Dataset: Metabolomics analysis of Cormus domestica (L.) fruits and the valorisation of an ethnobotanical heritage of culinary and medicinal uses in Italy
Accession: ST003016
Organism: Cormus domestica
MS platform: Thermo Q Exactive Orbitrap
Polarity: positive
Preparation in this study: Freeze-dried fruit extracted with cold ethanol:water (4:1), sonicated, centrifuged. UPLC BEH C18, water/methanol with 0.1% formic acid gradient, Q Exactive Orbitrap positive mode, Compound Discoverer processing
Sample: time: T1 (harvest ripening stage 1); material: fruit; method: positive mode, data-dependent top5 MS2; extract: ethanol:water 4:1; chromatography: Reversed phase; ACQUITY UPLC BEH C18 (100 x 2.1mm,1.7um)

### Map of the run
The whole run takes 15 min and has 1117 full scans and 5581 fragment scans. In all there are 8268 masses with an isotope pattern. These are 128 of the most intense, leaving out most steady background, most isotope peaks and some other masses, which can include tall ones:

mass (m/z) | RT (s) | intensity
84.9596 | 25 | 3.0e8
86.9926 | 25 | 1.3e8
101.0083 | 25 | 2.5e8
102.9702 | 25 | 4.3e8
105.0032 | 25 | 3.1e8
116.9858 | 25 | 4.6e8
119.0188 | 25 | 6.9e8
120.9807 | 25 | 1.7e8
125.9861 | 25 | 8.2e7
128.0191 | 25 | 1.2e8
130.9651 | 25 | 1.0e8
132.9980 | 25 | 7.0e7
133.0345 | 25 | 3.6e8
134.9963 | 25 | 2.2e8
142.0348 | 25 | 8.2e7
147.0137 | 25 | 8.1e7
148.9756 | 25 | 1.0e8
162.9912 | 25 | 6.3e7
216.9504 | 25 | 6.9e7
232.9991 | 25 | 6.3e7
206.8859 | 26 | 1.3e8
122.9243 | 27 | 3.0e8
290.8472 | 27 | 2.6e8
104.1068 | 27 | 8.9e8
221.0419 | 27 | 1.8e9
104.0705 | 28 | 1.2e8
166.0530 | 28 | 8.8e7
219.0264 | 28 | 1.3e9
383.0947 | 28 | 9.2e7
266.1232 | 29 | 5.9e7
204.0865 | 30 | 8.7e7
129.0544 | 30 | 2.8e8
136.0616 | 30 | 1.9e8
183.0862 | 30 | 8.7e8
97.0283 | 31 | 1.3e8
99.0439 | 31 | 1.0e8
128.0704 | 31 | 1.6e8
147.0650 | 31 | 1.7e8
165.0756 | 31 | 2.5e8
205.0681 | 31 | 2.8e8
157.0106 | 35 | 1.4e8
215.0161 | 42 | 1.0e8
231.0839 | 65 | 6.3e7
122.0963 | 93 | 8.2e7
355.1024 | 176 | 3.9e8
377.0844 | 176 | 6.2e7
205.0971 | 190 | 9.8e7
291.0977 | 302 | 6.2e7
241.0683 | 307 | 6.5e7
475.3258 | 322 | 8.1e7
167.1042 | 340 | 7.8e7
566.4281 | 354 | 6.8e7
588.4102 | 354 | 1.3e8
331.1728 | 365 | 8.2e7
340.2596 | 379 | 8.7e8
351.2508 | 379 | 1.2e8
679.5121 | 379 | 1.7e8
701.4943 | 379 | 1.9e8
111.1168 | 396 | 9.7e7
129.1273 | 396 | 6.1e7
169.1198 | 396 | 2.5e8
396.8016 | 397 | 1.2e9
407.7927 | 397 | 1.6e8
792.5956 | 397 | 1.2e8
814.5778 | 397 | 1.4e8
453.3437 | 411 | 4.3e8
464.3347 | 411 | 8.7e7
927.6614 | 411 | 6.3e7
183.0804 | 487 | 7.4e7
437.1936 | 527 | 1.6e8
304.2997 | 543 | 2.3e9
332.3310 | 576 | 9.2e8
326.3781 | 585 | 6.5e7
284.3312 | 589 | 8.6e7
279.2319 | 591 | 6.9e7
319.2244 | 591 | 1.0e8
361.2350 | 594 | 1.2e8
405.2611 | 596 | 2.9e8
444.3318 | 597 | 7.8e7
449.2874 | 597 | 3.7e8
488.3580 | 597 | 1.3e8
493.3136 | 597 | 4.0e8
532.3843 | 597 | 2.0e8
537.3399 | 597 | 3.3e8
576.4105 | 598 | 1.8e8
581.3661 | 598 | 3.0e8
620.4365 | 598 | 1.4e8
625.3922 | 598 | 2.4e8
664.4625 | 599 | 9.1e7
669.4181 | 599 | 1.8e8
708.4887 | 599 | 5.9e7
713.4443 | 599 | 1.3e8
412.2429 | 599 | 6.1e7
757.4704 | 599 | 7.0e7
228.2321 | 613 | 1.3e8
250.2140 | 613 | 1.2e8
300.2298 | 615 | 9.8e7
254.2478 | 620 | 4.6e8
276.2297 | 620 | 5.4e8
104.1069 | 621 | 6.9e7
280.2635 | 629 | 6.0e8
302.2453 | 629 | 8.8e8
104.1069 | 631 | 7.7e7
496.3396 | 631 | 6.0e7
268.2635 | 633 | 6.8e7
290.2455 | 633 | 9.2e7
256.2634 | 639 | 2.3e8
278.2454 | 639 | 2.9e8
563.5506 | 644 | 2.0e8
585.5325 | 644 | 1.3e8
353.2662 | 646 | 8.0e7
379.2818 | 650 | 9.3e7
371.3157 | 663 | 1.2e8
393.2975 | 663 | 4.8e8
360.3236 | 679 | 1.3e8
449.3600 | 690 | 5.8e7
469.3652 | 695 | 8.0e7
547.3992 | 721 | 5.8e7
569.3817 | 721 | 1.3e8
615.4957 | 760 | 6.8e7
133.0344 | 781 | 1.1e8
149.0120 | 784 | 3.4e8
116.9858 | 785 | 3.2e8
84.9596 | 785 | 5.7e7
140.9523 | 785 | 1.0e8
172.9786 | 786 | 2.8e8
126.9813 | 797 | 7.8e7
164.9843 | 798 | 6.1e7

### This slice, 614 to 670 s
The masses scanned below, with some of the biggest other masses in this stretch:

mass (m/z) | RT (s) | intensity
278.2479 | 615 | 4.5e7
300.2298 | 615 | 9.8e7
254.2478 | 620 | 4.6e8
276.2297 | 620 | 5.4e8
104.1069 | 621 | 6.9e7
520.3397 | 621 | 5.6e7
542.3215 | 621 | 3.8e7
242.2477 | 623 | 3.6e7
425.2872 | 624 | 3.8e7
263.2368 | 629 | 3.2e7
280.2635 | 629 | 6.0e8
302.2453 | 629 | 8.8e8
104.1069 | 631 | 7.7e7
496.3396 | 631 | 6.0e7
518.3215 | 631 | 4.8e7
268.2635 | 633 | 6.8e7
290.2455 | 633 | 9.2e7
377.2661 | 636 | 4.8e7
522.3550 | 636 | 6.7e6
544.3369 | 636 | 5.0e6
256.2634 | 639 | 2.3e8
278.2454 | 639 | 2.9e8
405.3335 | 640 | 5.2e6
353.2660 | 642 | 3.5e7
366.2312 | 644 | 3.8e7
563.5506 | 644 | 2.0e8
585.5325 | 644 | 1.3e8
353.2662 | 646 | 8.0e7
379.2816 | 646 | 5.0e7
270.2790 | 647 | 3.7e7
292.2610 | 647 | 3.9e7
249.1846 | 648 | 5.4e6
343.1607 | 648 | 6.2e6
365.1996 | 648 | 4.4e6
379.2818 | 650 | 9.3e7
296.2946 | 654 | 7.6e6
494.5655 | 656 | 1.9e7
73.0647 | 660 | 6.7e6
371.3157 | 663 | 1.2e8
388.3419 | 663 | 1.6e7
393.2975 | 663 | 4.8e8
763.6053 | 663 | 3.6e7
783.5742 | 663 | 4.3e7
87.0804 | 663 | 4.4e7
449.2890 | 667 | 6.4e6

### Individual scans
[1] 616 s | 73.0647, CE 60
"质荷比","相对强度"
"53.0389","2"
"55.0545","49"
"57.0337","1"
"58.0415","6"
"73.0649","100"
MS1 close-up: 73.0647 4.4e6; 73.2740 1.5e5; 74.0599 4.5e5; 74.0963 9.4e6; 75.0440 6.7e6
C4H9O+; most likely C4H8O as [M+H]+. No structure assigned.
Assigned peaks: 73.0649 precursor | 55.0545 C4H7+ loss of H2O
Structure candidates for C4H8O [M+H]+, most likely first: Butanone, CCC(C)=O: 33% | 2-methylpropanal, CC(C)C=O: 11% | something else: 56%

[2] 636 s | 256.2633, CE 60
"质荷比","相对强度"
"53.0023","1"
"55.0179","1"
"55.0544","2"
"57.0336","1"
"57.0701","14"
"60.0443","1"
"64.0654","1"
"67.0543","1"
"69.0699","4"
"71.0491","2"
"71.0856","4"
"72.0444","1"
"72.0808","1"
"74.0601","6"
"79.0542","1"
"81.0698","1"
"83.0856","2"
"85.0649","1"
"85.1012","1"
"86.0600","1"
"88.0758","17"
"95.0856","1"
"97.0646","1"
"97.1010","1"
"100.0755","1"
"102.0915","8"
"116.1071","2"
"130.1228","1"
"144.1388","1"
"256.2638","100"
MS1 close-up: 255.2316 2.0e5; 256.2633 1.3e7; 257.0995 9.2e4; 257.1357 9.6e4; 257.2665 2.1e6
C16H33NO, seen as [M+H]+. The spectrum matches Palmitamide, CCCCCCCCCCCCCCCC(N)=O (MSI level 2). Lipid shorthand: FA 16:0 amide. The spectrum does not place double bonds or branches.
Assigned peaks: 256.2638 precursor | 130.1228 C7H16NO+ loss of C9H18 | 116.1071 C6H14NO+ loss of C10H20 | 102.0915 C5H12NO+ loss of C11H22 | 100.0755 C5H10NO+ loss of C11H24 | 97.1010 C7H13+ loss of C9H21NO | 97.0646 C6H9O+ | 95.0856 C7H11+ | 88.0758 C4H10NO+ loss of C12H24 | 86.0600 C4H8NO+ loss of C12H26 | 85.1012 C6H13+ loss of C10H21NO | 83.0856 C6H11+ loss of C10H23NO | 81.0698 C6H9+ | 74.0601 C3H8NO+ loss of C13H26 | 71.0856 C5H11+ loss of C11H23NO | 71.0491 C4H7O+ loss of C12H27N | 69.0699 C5H9+ loss of C11H25NO | 67.0543 C5H7+ | 57.0701 C4H9+ loss of C12H25NO | 55.0544 C4H7+

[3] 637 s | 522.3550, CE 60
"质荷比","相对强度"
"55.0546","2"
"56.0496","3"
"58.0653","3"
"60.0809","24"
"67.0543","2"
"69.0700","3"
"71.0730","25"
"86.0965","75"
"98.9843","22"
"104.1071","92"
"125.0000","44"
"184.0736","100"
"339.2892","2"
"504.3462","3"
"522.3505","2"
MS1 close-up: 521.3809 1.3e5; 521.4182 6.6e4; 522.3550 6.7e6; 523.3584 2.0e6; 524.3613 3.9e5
Lipid: LPC 18:1 (C26H52NO7P, [M+H]+). The chain is known only by its carbons and double bonds.
Assigned peaks: 522.3505 precursor | 184.0736 C5H15NO4P+ | 125.0000 C2H6O4P+ | 104.1071 C5H14NO+ | 98.9843 H4O4P+ | 86.0965 C5H12N+ | 60.0809 C3H10N+

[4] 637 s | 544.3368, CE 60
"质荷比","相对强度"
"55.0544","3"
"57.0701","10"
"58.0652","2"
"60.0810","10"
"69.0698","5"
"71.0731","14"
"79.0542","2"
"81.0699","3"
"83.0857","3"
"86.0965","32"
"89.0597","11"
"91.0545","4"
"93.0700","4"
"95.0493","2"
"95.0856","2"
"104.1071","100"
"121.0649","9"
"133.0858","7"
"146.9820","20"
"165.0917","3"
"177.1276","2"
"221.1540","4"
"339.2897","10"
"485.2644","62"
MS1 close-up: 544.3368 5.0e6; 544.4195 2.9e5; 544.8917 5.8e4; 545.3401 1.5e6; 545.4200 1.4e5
Comes out with scan 3, and the two masses fit one molecule, C26H52NO7P, as [M+H]+ there and [M+Na]+ here. [M+Na]+ of C26H52NO7P. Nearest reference: LPC 18:1; the fit is partial.
Assigned peaks: 485.2644 C23H43NaO7P+ loss of C3H9N | 339.2897 C21H39O3+ | 146.9820 C2H5NaO4P+ | 104.1071 C5H14NO+ | 95.0856 C7H11+ | 86.0965 C5H12N+ | 83.0857 C6H11+ | 81.0699 C6H9+

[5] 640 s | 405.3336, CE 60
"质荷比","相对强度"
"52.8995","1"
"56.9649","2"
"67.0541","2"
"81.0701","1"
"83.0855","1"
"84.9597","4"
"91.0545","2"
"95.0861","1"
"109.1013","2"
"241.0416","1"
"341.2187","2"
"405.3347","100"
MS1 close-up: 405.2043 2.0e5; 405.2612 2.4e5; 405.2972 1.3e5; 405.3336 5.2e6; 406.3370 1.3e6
Fragments with one fitting formula: 109.1013 C8H13+, 95.0861 C7H11+, 91.0545 C7H7+, 83.0855 C6H11+, 81.0701 C6H9+, 67.0541 C5H7+.

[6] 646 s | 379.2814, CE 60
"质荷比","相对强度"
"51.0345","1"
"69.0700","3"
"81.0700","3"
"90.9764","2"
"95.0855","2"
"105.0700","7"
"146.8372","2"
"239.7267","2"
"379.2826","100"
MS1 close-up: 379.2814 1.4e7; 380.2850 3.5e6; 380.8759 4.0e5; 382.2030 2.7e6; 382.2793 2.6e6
Fragments with one fitting formula: 105.0700 C8H9+, 95.0855 C7H11+, 81.0700 C6H9+, 69.0700 C5H9+. Candidate ion formulas, none certain: C21H40NaO4+ 0.24.

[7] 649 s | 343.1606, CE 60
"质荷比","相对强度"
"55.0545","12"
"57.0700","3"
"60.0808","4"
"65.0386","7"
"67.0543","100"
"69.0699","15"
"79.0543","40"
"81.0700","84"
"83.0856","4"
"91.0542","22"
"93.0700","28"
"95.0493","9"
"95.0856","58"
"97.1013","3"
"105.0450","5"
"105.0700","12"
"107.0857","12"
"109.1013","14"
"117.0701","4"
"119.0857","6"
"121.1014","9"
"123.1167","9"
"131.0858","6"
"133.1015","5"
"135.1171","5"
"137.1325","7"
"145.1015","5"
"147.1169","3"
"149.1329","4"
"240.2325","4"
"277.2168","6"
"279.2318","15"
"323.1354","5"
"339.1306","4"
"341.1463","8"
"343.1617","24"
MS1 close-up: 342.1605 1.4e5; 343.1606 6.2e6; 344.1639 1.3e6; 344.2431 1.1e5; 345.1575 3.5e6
Fragments with one fitting formula: 137.1325 C10H17+, 131.0858 C10H11+, 123.1167 C9H15+, 121.1014 C9H13+, 119.0857 C9H11+, 109.1013 C8H13+, 107.0857 C8H11+, 105.0700 C8H9+, 105.0450 C6H5N2+, 95.0856 C7H11+, 95.0493 C6H7O+, 93.0700 C7H9+, 91.0542 C7H7+, 81.0700 C6H9+, 79.0543 C6H7+, 69.0699 C5H9+, 67.0543 C5H7+, 65.0386 C5H5+, 55.0545 C4H7+. Candidate ion formulas, none certain: C20H21F2N2O+ 0.43; C14H23N4O6+ 0.24; C13H27O10+ 0.18.

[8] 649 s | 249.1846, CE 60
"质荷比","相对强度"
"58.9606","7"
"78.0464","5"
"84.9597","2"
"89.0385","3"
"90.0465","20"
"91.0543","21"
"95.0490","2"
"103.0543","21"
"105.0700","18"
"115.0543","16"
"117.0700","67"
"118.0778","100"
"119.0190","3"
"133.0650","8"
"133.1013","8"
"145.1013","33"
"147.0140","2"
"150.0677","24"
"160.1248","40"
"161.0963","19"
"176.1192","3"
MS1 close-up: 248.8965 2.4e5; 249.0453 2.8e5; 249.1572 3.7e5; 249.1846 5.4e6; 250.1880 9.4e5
The ion is C16H25O2+.
Assigned peaks: 161.0963 C11H13O+ loss of C5H12O | 160.1248 C12H16+• | 150.0677 C9H10O2+• | 145.1013 C11H13+ loss of C5H12O2 | 133.1013 C10H13+ loss of C6H12O2 | 133.0650 C9H9O+ loss of C7H16O | 118.0778 C9H10+• | 117.0700 C9H9+ loss of C7H16O2 | 115.0543 C9H7+ | 105.0700 C8H9+ loss of C8H16O2 | 103.0543 C8H7+ loss of C8H18O2 | 91.0543 C7H7+ loss of C9H18O2 | 90.0465 C7H6+•

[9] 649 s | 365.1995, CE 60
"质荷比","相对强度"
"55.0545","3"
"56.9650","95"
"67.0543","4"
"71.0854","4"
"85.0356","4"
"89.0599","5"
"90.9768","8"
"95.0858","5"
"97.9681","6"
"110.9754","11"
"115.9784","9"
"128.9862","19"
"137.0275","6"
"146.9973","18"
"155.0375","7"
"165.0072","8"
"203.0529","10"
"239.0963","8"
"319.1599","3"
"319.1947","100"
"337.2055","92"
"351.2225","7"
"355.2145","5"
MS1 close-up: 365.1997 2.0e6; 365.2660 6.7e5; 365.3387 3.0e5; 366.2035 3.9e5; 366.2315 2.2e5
Neutral losses: CO to 337.2055, CH2O2 to 319.1947. Fragments with one fitting formula: 95.0858 C7H11+, 89.0599 C4H9O2+.

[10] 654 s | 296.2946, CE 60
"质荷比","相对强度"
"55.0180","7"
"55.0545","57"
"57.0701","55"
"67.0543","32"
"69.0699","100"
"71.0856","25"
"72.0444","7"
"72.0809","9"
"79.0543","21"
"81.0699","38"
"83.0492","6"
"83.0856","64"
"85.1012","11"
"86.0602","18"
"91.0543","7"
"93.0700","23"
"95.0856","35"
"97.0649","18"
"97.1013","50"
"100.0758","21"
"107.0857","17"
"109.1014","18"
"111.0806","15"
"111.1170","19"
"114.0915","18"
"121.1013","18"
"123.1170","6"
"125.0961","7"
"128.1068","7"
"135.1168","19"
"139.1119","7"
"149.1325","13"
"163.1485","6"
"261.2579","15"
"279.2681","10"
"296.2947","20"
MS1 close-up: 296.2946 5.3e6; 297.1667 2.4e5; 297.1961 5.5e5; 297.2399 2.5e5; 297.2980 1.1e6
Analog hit: FA 18:1 amide | [M+H]+ | delta +14.0157 | +CH2. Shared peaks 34, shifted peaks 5. Likely C19H37NO, observed as [M+H]+. Probably one more CH2 (methylated form or homolog); the site is not known.
Assigned peaks: 296.2947 precursor | 279.2681 C19H35O+ loss of NH3 | 261.2579 C19H33+ loss of H2O + NH3 | 149.1325 C11H17+ | 139.1119 C9H15O+ loss of C10H23N | 135.1168 C10H15+ | 128.1068 C7H14NO+ loss of C12H24 | 125.0961 C8H13O+ loss of C11H25N | 123.1170 C9H15+ loss of C10H23NO | 121.1013 C9H13+ | 114.0915 C6H12NO+ loss of C13H26 | 111.1170 C8H15+ loss of C11H23NO | 111.0806 C7H11O+ loss of C12H27N | 109.1014 C8H13+ loss of C11H25NO | 107.0857 C8H11+ | 100.0758 C5H10NO+ loss of C14H28 | 97.1013 C7H13+ loss of C12H25NO | 97.0649 C6H9O+ loss of C13H29N | 95.0856 C7H11+ | 93.0700 C7H9+ | 86.0602 C4H8NO+ | 85.1012 C6H13+ | 83.0856 C6H11+ | 83.0492 C5H7O+ | 81.0699 C6H9+ | 79.0543 C6H7+ | 72.0809 C4H10N+ | 72.0444 C3H6NO+ | 71.0856 C5H11+ | 69.0699 C5H9+ | 67.0543 C5H7+ | 57.0701 C4H9+ | 55.0545 C4H7+ | 55.0180 C3H3O+

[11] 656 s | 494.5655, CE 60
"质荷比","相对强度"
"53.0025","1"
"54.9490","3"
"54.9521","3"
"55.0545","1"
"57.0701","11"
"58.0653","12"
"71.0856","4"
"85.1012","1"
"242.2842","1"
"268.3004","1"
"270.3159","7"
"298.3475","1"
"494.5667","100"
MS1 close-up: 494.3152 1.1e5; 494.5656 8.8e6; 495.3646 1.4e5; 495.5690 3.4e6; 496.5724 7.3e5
The ion is C34H72N+.
Assigned peaks: 494.5667 precursor | 298.3475 C20H44N+ loss of C14H28 | 270.3159 C18H40N+ | 268.3004 C18H38N+ | 242.2842 C16H36N+ | 85.1012 C6H13+ | 71.0856 C5H11+ | 58.0653 C3H8N+ | 57.0701 C4H9+ | 55.0545 C4H7+

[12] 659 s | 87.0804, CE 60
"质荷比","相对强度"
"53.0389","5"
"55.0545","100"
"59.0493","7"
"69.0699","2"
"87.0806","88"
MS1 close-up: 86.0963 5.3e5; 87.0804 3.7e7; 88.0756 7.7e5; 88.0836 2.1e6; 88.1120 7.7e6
C5H11O+; most likely C5H10O as [M+H]+. No structure assigned.
Assigned peaks: 87.0806 precursor | 59.0493 C3H7O+ loss of C2H4 | 55.0545 C4H7+ loss of CH4O | 53.0389 C4H5+
Structure candidates for C5H10O [M+H]+, most likely first: Pentanal, CCCCC=O: 6% | 2-Pentanone, CCCC(C)=O: 5% | Isovaleraldehyde, CC(C)CC=O: 5% | something else: 84%

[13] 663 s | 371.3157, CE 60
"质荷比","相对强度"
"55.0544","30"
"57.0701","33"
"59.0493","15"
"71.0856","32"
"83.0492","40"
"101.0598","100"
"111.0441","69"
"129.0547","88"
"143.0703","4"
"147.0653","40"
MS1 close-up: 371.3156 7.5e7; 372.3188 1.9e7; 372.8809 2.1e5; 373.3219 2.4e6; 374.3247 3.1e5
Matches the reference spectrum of Di(2-ethylhexyl) adipate. Formula C22H42O4, ion [M+H]+, structure CCCCC(CC)COC(=O)CCCCC(=O)OCC(CC)CCCC. No standard was run, so an isomer is possible.
Assigned peaks: 147.0653 C6H11O4+ | 129.0547 C6H9O3+ | 111.0441 C6H7O2+ | 101.0598 C5H9O2+ | 83.0492 C5H7O+ | 71.0856 C5H11+ | 57.0701 C4H9+ (piece *CCCC) | 55.0544 C4H7+

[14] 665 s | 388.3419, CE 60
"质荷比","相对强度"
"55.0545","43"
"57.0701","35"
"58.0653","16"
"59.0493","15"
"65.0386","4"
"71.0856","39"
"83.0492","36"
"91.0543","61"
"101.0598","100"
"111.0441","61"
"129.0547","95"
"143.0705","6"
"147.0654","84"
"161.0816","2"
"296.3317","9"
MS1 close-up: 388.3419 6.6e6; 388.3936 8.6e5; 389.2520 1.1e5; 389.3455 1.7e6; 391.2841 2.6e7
Comes out with scan 13, and the two masses fit one molecule, C22H42O4, as [M+H]+ there and [M+NH4]+ here. The ion is then C22H46NO4+.
Assigned peaks: 296.3317 C20H42N+ loss of C2H4O4 | 147.0654 C6H11O4+ | 143.0705 C7H11O3+ | 129.0547 C6H9O3+ | 111.0441 C6H7O2+ | 101.0598 C5H9O2+ | 91.0543 C7H7+ | 83.0492 C5H7O+ | 71.0856 C5H11+ | 65.0386 C5H5+ | 59.0493 C3H7O+ | 57.0701 C4H9+ | 55.0545 C4H7+

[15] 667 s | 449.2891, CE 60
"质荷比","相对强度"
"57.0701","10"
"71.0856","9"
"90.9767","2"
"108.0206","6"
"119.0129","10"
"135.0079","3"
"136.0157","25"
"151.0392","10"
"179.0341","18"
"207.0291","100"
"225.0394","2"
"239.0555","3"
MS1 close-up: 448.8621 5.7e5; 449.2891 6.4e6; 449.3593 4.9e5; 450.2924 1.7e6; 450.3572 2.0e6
C26H41O6+; most likely C26H40O6 as [M+H]+. No structure assigned. Likely class: Benzene and substituted derivatives.
Assigned peaks: 207.0291 C10H7O5+ | 179.0341 C9H7O4+ | 151.0392 C8H7O3+ | 136.0157 C7H4O3+• | 71.0856 C5H11+ | 57.0701 C4H9+
Structure candidates for C26H40O6 [M+H]+, most likely first: CCCCCCCCOC(=O)c1ccc(C(=O)OC)cc1C(=O)OCCCCCCCC (in silico): 6% | CCCCC(CC)COC(=O)c1ccc(C(=O)OC)cc1C(=O)OCC(CC)CCCC (in silico): 5% | something else: 89%

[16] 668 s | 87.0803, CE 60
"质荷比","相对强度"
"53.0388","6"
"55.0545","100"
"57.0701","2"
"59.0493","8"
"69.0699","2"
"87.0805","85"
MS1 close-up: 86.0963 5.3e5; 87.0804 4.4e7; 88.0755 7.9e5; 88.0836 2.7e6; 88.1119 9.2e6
C5H11O+; most likely C5H10O as [M+H]+. No structure assigned.
Assigned peaks: 87.0805 precursor | 59.0493 C3H7O+ loss of C2H4 | 55.0545 C4H7+ loss of CH4O | 53.0388 C4H5+
Structure candidates for C5H10O [M+H]+, most likely first: Pentanal, CCCCC=O: 6% | 2-Pentanone, CCCC(C)=O: 5% | Isovaleraldehyde, CC(C)CC=O: 5% | something else: 84%

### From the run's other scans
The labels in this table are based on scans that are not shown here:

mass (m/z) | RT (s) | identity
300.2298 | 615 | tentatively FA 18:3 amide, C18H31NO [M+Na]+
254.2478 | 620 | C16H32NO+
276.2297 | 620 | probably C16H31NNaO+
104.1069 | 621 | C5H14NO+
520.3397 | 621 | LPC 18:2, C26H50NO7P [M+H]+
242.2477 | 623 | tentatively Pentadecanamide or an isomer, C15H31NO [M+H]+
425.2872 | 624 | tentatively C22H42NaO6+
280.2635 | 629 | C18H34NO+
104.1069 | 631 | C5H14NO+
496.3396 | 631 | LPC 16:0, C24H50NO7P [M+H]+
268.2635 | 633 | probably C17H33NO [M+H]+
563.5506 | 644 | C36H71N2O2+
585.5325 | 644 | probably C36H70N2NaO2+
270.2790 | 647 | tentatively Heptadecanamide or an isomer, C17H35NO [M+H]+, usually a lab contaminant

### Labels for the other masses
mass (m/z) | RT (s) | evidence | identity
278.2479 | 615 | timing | probably [M+H]+ of the molecule that gives 300.2298 (tentatively FA 18:3 amide)
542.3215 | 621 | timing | probably [M+Na]+ of the molecule that gives 520.3397 (LPC 18:2)
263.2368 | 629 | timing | probably [M+H-NH3]+ of the molecule that gives 280.2635 (C18H33NO)
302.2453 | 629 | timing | probably [M+Na]+ of the molecule that gives 280.2635 (C18H33NO)
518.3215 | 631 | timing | probably [M+Na]+ of the molecule that gives 496.3396 (LPC 16:0)
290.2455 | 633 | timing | probably [M+Na]+ of the molecule that gives 268.2635 (C17H33NO)
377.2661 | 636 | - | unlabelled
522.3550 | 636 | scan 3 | LPC 18:1, C26H52NO7P [M+H]+
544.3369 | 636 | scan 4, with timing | probably [M+Na]+ of the molecule that gives 522.3550 (LPC 18:1)
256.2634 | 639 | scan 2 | putatively Palmitamide or an isomer, C16H33NO [M+H]+, usually a lab contaminant
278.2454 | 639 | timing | probably [M+Na]+ of the molecule that gives 256.2634 (putatively Palmitamide or an isomer), usually a lab contaminant
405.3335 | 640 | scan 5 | unlabelled
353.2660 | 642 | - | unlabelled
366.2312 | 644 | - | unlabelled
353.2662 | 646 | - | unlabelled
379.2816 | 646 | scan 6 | unlabelled
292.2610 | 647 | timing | probably [M+Na]+ of the molecule that gives 270.2790 (tentatively Heptadecanamide or an isomer), usually a lab contaminant
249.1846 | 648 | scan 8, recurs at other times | C16H25O2+ (perhaps background, or a peak's tail)
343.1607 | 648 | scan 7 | unlabelled
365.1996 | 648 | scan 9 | unlabelled
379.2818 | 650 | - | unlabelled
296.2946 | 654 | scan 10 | probably C19H37NO [M+H]+
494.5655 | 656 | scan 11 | C34H72N+
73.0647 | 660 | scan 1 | probably C4H8O [M+H]+
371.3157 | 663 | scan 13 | putatively Di(2-ethylhexyl) adipate, C22H42O4 [M+H]+, usually a lab contaminant
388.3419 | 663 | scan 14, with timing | probably [M+NH4]+ of the molecule that gives 371.3157 (putatively Di(2-ethylhexyl) adipate), usually a lab contaminant
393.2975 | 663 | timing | probably [M+Na]+ of the molecule that gives 371.3157 (putatively Di(2-ethylhexyl) adipate), usually a lab contaminant
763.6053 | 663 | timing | probably [2M+Na]+ of the molecule that gives 371.3157 (putatively Di(2-ethylhexyl) adipate), usually a lab contaminant
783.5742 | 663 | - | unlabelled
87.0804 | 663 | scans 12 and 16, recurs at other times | probably C5H10O [M+H]+ (perhaps background, or a peak's tail)
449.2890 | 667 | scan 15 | probably C26H40O6 [M+H]+

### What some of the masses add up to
- At 615 s, 2 masses probably come from one molecule, tentatively FA 18:3 amide (C18H31NO): 300.2298 [M+Na]+ and 278.2479 [M+H]+.
- At 621 s, 2 masses probably come from one molecule, LPC 18:2 (C26H50NO7P): 520.3397 [M+H]+ and 542.3215 [M+Na]+.
- At 629 s, 3 masses probably come from one molecule, C18H33NO: 280.2635 [M+H]+, 302.2453 [M+Na]+ and 263.2368 [M+H-NH3]+.
- At 631 s, 2 masses probably come from one molecule, LPC 16:0 (C24H50NO7P): 496.3396 [M+H]+ and 518.3215 [M+Na]+.
- At 633 s, 2 masses probably come from one molecule, C17H33NO: 268.2635 [M+H]+ and 290.2455 [M+Na]+.
- At 636 s, 2 masses probably come from one molecule, LPC 18:1 (C26H52NO7P): 522.3550 [M+H]+ and 544.3369 [M+Na]+.
- At 639 s, 2 masses probably come from one molecule, putatively Palmitamide or an isomer (C16H33NO), usually a lab contaminant: 256.2634 [M+H]+ and 278.2454 [M+Na]+.
- At 647 s, 2 masses probably come from one molecule, tentatively Heptadecanamide or an isomer (C17H35NO), usually a lab contaminant: 270.2790 [M+H]+ and 292.2610 [M+Na]+.
- At 663 s, 4 masses probably come from one molecule, putatively Di(2-ethylhexyl) adipate (C22H42O4), usually a lab contaminant: 371.3157 [M+H]+, 393.2975 [M+Na]+, 388.3419 [M+NH4]+ and 763.6053 [2M+Na]+.